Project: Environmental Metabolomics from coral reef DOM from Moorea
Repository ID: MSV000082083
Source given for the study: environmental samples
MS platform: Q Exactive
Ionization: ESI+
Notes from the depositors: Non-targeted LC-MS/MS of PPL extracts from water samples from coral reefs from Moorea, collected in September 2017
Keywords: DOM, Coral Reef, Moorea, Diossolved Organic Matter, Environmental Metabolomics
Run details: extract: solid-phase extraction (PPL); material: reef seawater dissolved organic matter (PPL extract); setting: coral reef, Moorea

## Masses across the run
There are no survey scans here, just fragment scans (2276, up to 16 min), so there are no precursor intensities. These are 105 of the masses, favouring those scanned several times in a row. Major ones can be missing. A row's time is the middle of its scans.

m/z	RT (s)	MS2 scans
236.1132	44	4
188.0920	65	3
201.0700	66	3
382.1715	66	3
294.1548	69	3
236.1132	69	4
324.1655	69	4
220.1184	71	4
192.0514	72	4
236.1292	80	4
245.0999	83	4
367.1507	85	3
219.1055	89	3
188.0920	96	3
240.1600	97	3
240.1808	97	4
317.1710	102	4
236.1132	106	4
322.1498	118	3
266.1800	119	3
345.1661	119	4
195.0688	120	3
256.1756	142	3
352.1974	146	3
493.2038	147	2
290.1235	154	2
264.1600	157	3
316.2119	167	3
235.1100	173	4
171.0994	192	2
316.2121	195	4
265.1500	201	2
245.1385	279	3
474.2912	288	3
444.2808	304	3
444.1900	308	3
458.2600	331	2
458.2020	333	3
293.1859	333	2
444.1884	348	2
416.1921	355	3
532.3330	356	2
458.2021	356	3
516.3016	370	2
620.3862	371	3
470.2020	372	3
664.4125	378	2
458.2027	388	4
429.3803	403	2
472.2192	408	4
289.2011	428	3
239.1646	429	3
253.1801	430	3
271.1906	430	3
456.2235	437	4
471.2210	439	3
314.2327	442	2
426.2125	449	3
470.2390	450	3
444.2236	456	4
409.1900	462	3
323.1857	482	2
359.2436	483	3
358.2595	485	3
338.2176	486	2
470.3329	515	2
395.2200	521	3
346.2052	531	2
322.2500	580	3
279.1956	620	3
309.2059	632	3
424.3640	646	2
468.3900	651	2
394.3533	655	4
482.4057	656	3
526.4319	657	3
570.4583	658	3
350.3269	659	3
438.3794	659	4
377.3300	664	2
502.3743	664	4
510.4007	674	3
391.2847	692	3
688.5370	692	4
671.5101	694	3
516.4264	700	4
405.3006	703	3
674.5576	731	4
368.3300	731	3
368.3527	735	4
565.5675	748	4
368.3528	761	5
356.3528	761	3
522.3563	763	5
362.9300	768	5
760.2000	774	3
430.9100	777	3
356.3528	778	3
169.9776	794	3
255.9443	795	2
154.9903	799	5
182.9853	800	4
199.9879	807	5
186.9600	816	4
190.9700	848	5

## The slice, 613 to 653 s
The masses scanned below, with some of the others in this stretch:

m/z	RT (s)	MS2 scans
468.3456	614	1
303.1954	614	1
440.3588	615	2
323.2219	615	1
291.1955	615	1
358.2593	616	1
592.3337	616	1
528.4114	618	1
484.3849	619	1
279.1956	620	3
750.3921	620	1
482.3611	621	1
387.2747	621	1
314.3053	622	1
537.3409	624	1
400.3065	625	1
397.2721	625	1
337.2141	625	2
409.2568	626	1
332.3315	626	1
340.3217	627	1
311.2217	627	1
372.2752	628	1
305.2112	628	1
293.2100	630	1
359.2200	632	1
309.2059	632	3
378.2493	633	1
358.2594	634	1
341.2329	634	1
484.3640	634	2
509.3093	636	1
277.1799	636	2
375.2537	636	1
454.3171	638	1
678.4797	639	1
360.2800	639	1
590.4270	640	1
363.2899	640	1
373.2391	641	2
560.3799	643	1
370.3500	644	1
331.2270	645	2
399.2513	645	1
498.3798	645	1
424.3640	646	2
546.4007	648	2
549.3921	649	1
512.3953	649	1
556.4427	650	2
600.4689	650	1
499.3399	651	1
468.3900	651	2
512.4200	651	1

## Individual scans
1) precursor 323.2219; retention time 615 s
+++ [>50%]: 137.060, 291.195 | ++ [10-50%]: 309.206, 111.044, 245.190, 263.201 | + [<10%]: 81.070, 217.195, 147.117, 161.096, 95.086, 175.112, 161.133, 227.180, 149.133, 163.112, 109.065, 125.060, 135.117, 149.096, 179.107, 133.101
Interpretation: Ion C19H31O4+, likely [M+H]+ of C19H30O4; structure open.
Fragment ions:
- 81.070 = C6H9+
- 95.086 = C7H11+
- 109.065 = C7H9O+
- 111.044 = C6H7O2+
- 125.060 = C7H9O2+
- 135.117 = C10H15+
- 137.060 = C8H9O2+
- 147.117 = C11H15+
- 149.096 = C10H13O+
- 149.133 = C11H17+
- 161.096 = C11H13O+
- 161.133 = C12H17+
- 163.112 = C11H15O+
- 175.112 = C12H15O+
- 217.195 = C16H25+
- 227.180 = C17H23+
- 245.190 = C17H25O+
- 263.201 = C17H27O2+
- 291.195 = C18H27O3+
- 309.206 = C18H29O4+

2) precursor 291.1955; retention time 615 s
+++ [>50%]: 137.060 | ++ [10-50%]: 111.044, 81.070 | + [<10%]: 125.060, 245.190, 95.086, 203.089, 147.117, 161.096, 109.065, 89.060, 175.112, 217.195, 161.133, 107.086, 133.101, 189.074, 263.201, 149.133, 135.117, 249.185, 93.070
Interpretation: The ion is C18H27O3+.
Fragment ions:
- 81.070 = C6H9+
- 95.086 = C7H11+
- 107.086 = C8H11+
- 109.065 = C7H9O+
- 111.044 = C6H7O2+
- 125.060 = C7H9O2+
- 133.101 = C10H13+
- 137.060 = C8H9O2+
- 147.117 = C11H15+
- 161.096 = C11H13O+
- 161.133 = C12H17+
- 175.112 = C12H15O+
- 217.195 = C16H25+
- 245.190 = C17H25O+
- 263.201 = C17H27O2+

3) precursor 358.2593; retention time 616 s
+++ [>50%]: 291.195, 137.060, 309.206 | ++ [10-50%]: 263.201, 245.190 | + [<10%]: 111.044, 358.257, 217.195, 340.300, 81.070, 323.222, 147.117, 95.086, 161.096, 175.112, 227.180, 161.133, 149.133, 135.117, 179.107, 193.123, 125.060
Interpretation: Ion C19H36NO5+, likely [M+NH4]+ of C19H32O5; structure open.
Fragment ions:
- 81.070 = C6H9+
- 95.086 = C7H11+
- 111.044 = C6H7O2+
- 137.060 = C8H9O2+
- 147.117 = C11H15+
- 161.096 = C11H13O+
- 217.195 = C16H25+
- 245.190 = C17H25O+
- 263.201 = C17H27O2+
- 291.195 = C18H27O3+
- 309.206 = C18H29O4+
- 323.222 = C19H31O4+
- 358.257 = C19H36NO5+ precursor

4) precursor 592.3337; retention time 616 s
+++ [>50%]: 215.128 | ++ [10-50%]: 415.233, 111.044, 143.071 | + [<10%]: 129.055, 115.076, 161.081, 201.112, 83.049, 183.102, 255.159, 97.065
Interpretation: Ion C28H50NO12+, likely [M+NH4]+ of C28H46O12; structure open.
Fragment ions:
- 111.044 = C6H7O2+
- 115.076 = C6H11O2+
- 129.055 = C6H9O3+
- 143.071 = C7H11O3+
- 161.081 = C7H13O4+
- 201.112 = C10H17O4+
- 215.128 = C11H19O4+
- 415.233 = C21H35O8+

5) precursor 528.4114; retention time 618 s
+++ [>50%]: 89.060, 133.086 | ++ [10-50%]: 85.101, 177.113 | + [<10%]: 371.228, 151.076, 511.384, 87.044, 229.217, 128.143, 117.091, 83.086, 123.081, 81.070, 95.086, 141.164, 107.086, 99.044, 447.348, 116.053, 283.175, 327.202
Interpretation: Ion C26H58NO9+, likely [M+NH4]+ of C26H54O9; structure open. Likely class: Organooxygen compounds.
Structure candidates for C26H54O9 [M+NH4]+, most likely first:
- CCCCCCCCCCOCCOCCOCCOCCOCCOCCOCCOCCO 0.46
- CC(C)CCCCCCCOCCOCCOCCOCCOCCOCCOCCOCCO 0.05
- other 0.49
Fragment ions:
- 85.101 = C6H13+
- 87.044 = C4H7O2+
- 89.060 = C4H9O2+
- 133.086 = C6H13O3+
- 151.076 = C9H11O2+
- 177.113 = C8H17O4+
- 229.217 = C14H29O2+
- 371.228 = C16H35O9+
- 511.384 = C26H55O9+

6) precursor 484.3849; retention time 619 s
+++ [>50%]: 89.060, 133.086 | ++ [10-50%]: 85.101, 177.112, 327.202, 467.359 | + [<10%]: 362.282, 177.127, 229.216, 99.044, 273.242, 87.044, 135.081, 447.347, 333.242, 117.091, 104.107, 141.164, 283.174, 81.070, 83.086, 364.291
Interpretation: Ion C24H54NO8+, likely [M+NH4]+ of C24H50O8; structure open. Likely class: Organooxygen compounds.
Structure candidates for C24H50O8 [M+NH4]+, most likely first:
- CCCCCCCCCCOCCOCCOCCOCCOCCOCCOCCO 0.50
- other 0.50
Fragment ions:
- 85.101 = C6H13+
- 87.044 = C4H7O2+
- 89.060 = C4H9O2+
- 99.044 = C5H7O2+
- 133.086 = C6H13O3+
- 135.081 = C9H11O+
- 177.112 = C8H17O4+
- 177.127 = C12H17O+
- 229.216 = C14H29O2+
- 327.202 = C14H31O8+
- 467.359 = C24H51O8+

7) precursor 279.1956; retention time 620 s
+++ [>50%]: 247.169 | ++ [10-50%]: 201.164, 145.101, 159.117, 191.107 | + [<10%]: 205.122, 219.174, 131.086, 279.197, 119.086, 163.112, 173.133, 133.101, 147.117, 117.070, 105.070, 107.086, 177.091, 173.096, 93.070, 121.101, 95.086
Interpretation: The ion is C17H27O3+.
Fragment ions:
- 131.086 = C10H11+
- 145.101 = C11H13+
- 159.117 = C12H15+
- 191.107 = C12H15O2+
- 201.164 = C15H21+
- 205.122 = C13H17O2+
- 219.174 = C15H23O+
- 247.169 = C16H23O2+
- 279.197 = C17H27O3+ precursor

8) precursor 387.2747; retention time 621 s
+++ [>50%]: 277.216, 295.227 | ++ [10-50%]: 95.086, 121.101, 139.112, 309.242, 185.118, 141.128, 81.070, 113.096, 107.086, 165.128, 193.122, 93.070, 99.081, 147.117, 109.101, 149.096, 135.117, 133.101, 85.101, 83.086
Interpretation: The ion is C21H39O6+.
Fragment ions:
- 81.070 = C6H9+
- 83.086 = C6H11+
- 85.101 = C6H13+
- 93.070 = C7H9+
- 95.086 = C7H11+
- 99.081 = C6H11O+
- 107.086 = C8H11+
- 109.101 = C8H13+
- 113.096 = C7H13O+
- 121.101 = C9H13+
- 133.101 = C10H13+
- 135.117 = C10H15+
- 139.112 = C9H15O+
- 141.128 = C9H17O+
- 147.117 = C11H15+
- 149.096 = C10H13O+
- 165.128 = C11H17O+
- 185.118 = C10H17O3+
- 193.122 = C12H17O2+
- 277.216 = C18H29O2+
- 295.227 = C18H31O3+
- 309.242 = C19H33O3+

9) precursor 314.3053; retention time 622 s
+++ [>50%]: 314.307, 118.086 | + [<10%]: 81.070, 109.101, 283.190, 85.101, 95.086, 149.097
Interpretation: Ion C19H40NO2+, likely [M+H]+ of C19H39NO2; structure open. Likely class: Carboxylic acids and derivatives.
Fragment ions:
- 118.086 = C5H12NO2+
- 314.307 = C19H40NO2+ precursor

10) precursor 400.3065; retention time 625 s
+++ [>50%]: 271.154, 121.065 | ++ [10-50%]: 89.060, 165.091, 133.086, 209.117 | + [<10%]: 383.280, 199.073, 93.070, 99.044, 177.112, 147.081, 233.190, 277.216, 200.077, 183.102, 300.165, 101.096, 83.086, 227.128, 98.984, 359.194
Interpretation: The ion is C22H42NO5+.
Fragment ions:
- 93.070 = C7H9+
- 99.044 = C5H7O2+
- 121.065 = C8H9O+
- 147.081 = C10H11O+
- 165.091 = C10H13O2+
- 209.117 = C12H17O3+
- 271.154 = C14H23O5+
- 383.280 = C22H39O5+

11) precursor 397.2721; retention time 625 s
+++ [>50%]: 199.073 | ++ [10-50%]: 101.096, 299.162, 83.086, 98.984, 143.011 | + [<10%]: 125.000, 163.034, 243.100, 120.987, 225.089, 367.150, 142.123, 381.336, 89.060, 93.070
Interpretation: The ion is C24H38NaO3+. This ion alone may not settle the call.
Fragment ions:
- 83.086 = C6H11+
- 101.096 = C6H13O+
- 143.011 = C7H4NaO2+
- 199.073 = C11H12NaO2+
- 299.162 = C17H24NaO3+

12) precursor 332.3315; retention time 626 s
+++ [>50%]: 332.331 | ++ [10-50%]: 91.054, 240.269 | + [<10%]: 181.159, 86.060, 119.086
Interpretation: Benzyl-dimethyl-tetradecylammonium, CCCCCCCCCCCCCC[N+](C)(C)Cc1ccccc1 or a close isomer (C23H42N, [M]+).
Fragment ions:
- 91.054 = C7H7+
- 240.269 = C16H34N+
- 332.331 = C23H42N+ precursor

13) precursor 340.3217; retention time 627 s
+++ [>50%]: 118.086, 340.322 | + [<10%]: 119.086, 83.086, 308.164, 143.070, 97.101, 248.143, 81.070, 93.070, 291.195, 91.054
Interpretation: The ion is C21H42NO2+.
Fragment ions:
- 118.086 = C5H12NO2+
- 340.322 = C21H42NO2+ precursor

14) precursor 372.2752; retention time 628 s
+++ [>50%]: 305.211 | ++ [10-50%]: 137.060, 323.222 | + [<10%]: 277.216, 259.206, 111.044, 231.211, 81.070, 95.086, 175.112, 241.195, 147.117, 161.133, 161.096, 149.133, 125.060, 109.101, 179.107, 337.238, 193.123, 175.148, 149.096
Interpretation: Ion C20H38NO5+, likely [M+NH4]+ of C20H34O5; structure open.
Structure candidates for C20H34O5 [M+NH4]+, most likely first:
- COC(=O)CCCCCCCCCCCCC1(O)OC(=O)C(C)=C1C 0.08
- COC1(CCCCCCCCCCCCC(=O)O)OC(=O)C(C)=C1C (in silico) 0.07
- other 0.85
Fragment ions:
- 81.070 = C6H9+
- 95.086 = C7H11+
- 111.044 = C6H7O2+
- 137.060 = C8H9O2+
- 231.211 = C17H27+
- 259.206 = C18H27O+
- 277.216 = C18H29O2+
- 305.211 = C19H29O3+
- 323.222 = C19H31O4+

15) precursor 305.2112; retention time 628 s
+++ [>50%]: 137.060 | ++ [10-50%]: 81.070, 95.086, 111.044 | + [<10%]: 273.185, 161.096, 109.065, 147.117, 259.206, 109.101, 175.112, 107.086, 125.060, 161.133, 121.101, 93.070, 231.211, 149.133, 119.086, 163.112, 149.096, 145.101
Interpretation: The ion is C19H29O3+.
Fragment ions:
- 81.070 = C6H9+
- 93.070 = C7H9+
- 95.086 = C7H11+
- 107.086 = C8H11+
- 109.065 = C7H9O+
- 109.101 = C8H13+
- 111.044 = C6H7O2+
- 119.086 = C9H11+
- 121.101 = C9H13+
- 125.060 = C7H9O2+
- 137.060 = C8H9O2+
- 147.117 = C11H15+
- 149.133 = C11H17+
- 161.096 = C11H13O+
- 161.133 = C12H17+
- 175.112 = C12H15O+
- 231.211 = C17H27+
- 259.206 = C18H27O+
- 273.185 = C18H25O2+

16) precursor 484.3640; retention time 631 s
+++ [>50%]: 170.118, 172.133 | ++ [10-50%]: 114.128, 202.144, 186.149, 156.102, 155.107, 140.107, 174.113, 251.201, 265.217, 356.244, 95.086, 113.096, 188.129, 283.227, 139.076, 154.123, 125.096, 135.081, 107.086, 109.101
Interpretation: The ion is C27H50NO6+.
Fragment ions:
- 95.086 = C7H11+
- 107.086 = C8H11+
- 109.101 = C8H13+
- 113.096 = C7H13O+
- 114.128 = C7H16N+
- 125.096 = C8H13O+
- 135.081 = C9H11O+
- 139.076 = C8H11O2+
- 140.107 = C8H14NO+
- 154.123 = C9H16NO+
- 155.107 = C9H15O2+
- 156.102 = C8H14NO2+
- 170.118 = C9H16NO2+
- 172.133 = C9H18NO2+
- 174.113 = C8H16NO3+
- 186.149 = C10H20NO2+
- 188.129 = C9H18NO3+
- 202.144 = C10H20NO3+
- 251.201 = C16H27O2+
- 265.217 = C17H29O2+
- 283.227 = C17H31O3+
- 356.244 = C19H34NO5+

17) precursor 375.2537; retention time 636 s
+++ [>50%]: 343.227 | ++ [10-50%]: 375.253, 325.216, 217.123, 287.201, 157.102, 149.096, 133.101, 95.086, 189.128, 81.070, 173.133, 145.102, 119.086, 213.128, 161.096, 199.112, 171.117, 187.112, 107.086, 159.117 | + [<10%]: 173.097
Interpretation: The ion is C23H35O4+.
Fragment ions:
- 81.070 = C6H9+
- 95.086 = C7H11+
- 107.086 = C8H11+
- 119.086 = C9H11+
- 133.101 = C10H13+
- 145.102 = C11H13+
- 149.096 = C10H13O+
- 157.102 = C12H13+
- 159.117 = C12H15+
- 161.096 = C11H13O+
- 171.117 = C13H15+
- 173.097 = C12H13O+
- 173.133 = C13H17+
- 187.112 = C13H15O+
- 189.128 = C13H17O+
- 199.112 = C14H15O+
- 213.128 = C15H17O+
- 217.123 = C14H17O2+
- 287.201 = C19H27O2+
- 325.216 = C22H29O2+
- 343.227 = C22H31O3+
- 375.253 = C23H35O4+ precursor

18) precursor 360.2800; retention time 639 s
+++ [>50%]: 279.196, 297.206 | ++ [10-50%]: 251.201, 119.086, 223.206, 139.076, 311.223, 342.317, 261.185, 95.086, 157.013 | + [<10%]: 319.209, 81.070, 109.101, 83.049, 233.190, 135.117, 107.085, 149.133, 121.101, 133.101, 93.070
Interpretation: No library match. No formula scored well. Fragments with one fitting formula: 157.013 C6H5O5+, 149.133 C11H17+, 139.076 C8H11O2+, 135.117 C10H15+, 133.101 C10H13+, 121.101 C9H13+, 119.086 C9H11+, 109.101 C8H13+, 107.085 C8H11+, 95.086 C7H11+, 93.070 C7H9+, 83.049 C5H7O+, 81.070 C6H9+.

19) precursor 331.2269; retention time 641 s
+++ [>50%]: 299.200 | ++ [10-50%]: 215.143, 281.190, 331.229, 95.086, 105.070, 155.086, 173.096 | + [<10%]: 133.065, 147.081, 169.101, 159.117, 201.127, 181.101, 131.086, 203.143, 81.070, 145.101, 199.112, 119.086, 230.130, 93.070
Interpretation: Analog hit: prostaglandin J2 | CCCCCC(O)C=CC1=C(C=CCCCCC(=O)O)CCC1=O | [M+H-H2O]+ | delta +14.0157 | +CH2. That gives C21H31O3+. Treat the relationship as a lead only.
Fragment ions:
- 81.070 = C6H9+
- 93.070 = C7H9+
- 95.086 = C7H11+
- 105.070 = C8H9+
- 119.086 = C9H11+
- 131.086 = C10H11+
- 133.065 = C9H9O+
- 145.101 = C11H13+
- 147.081 = C10H11O+
- 155.086 = C12H11+
- 159.117 = C12H15+
- 169.101 = C13H13+
- 173.096 = C12H13O+
- 199.112 = C14H15O+
- 201.127 = C14H17O+
- 203.143 = C14H19O+
- 215.143 = C15H19O+
- 281.190 = C20H25O+
- 299.200 = C20H27O2+
- 331.229 = C21H31O3+ precursor

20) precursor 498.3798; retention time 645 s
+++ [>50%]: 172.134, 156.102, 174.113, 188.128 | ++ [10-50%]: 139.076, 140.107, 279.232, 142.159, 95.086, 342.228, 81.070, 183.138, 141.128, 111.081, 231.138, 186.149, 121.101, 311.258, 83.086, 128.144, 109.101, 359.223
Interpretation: The ion is C28H52NO6+.
Fragment ions:
- 81.070 = C6H9+
- 83.086 = C6H11+
- 95.086 = C7H11+
- 109.101 = C8H13+
- 111.081 = C7H11O+
- 121.101 = C9H13+
- 128.144 = C8H18N+
- 139.076 = C8H11O2+
- 140.107 = C8H14NO+
- 141.128 = C9H17O+
- 142.159 = C9H20N+
- 156.102 = C8H14NO2+
- 172.134 = C9H18NO2+
- 174.113 = C8H16NO3+
- 183.138 = C11H19O2+
- 186.149 = C10H20NO2+
- 188.128 = C9H18NO3+
- 231.138 = C15H19O2+
- 279.232 = C18H31O2+
- 311.258 = C19H35O3+
- 342.228 = C18H32NO5+

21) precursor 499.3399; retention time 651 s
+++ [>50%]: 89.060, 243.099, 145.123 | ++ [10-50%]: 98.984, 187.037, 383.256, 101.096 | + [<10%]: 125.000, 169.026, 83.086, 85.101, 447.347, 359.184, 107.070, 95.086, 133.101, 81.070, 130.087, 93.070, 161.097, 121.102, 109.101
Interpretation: Ion C24H52O8P+, likely [M+H]+ of C24H51O8P; structure open.
Fragment ions:
- 89.060 = C4H9O2+
- 98.984 = H4O4P+
- 101.096 = C6H13O+
- 125.000 = C2H6O4P+
- 145.123 = C8H17O2+
- 187.037 = C4H12O6P+
- 243.099 = C8H20O6P+
- 383.256 = C18H40O6P+

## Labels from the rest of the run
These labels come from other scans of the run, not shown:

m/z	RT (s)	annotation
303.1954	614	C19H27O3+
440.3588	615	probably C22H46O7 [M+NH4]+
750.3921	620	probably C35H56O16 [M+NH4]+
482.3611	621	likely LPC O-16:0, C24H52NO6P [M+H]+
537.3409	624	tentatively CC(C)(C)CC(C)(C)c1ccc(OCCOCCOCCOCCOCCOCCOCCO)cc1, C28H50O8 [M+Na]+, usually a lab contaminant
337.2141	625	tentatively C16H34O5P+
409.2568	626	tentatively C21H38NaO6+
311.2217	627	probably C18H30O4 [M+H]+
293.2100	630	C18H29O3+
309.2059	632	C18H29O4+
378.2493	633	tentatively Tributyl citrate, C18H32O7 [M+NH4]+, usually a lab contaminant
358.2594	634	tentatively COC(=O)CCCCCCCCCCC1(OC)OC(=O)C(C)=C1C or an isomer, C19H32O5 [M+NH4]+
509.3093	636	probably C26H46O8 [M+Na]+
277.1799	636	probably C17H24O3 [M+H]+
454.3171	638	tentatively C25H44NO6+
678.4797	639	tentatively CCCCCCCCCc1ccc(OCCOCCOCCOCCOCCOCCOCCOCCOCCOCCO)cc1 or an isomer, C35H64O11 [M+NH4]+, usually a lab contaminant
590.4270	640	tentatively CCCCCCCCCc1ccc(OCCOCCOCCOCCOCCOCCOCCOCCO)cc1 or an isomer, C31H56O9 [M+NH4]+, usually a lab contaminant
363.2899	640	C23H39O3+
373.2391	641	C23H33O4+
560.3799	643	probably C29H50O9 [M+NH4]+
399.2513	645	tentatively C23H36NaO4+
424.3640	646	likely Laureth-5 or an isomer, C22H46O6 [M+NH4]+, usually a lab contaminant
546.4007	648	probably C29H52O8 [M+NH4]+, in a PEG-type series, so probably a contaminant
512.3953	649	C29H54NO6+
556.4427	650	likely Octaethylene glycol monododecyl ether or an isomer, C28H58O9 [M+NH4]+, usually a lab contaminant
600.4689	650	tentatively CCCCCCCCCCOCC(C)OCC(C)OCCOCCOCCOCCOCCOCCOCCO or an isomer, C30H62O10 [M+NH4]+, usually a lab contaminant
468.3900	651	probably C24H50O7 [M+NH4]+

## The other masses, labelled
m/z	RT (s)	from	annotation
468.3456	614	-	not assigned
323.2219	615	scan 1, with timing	probably [M+H-H2O]+ of the molecule that gives 358.2593 (C19H32O5)
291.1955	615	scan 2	C18H27O3+
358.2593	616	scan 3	probably C19H32O5 [M+NH4]+
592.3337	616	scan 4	probably C28H46O12 [M+NH4]+
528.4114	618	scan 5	probably C26H54O9 [M+NH4]+
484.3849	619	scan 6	probably C24H50O8 [M+NH4]+
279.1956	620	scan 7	C17H27O3+
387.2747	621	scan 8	C21H39O6+
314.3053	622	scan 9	probably C19H39NO2 [M+H]+
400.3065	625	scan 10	C22H42NO5+
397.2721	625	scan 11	probably C24H38NaO3+
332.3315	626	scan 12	Benzyl-dimethyl-tetradecylammonium or an isomer, C23H42N [M]+, usually a lab contaminant
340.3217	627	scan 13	C21H42NO2+
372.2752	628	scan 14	probably C20H34O5 [M+NH4]+
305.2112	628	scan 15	C19H29O3+
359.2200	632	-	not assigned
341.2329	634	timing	probably [M+H]+ of the molecule that gives 358.2594 (tentatively COC(=O)CCCCCCCCCCC1(OC)OC(=O)C(C)=C1C or an isomer)
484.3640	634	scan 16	C27H50NO6+
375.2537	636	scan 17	C23H35O4+
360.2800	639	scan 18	not assigned
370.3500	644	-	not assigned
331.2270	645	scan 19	C21H31O3+
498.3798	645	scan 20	C28H52NO6+
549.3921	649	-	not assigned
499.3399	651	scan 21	probably C24H51O8P [M+H]+
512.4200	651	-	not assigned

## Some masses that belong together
- At 616 s, 2 masses probably come from one molecule, C19H32O5: 358.2593 [M+NH4]+ and 323.2219 [M+H-H2O]+.
- At 634 s, 2 masses probably come from one molecule, tentatively COC(=O)CCCCCCCCCCC1(OC)OC(=O)C(C)=C1C or an isomer (C19H32O5): 358.2594 [M+NH4]+ and 341.2329 [M+H]+.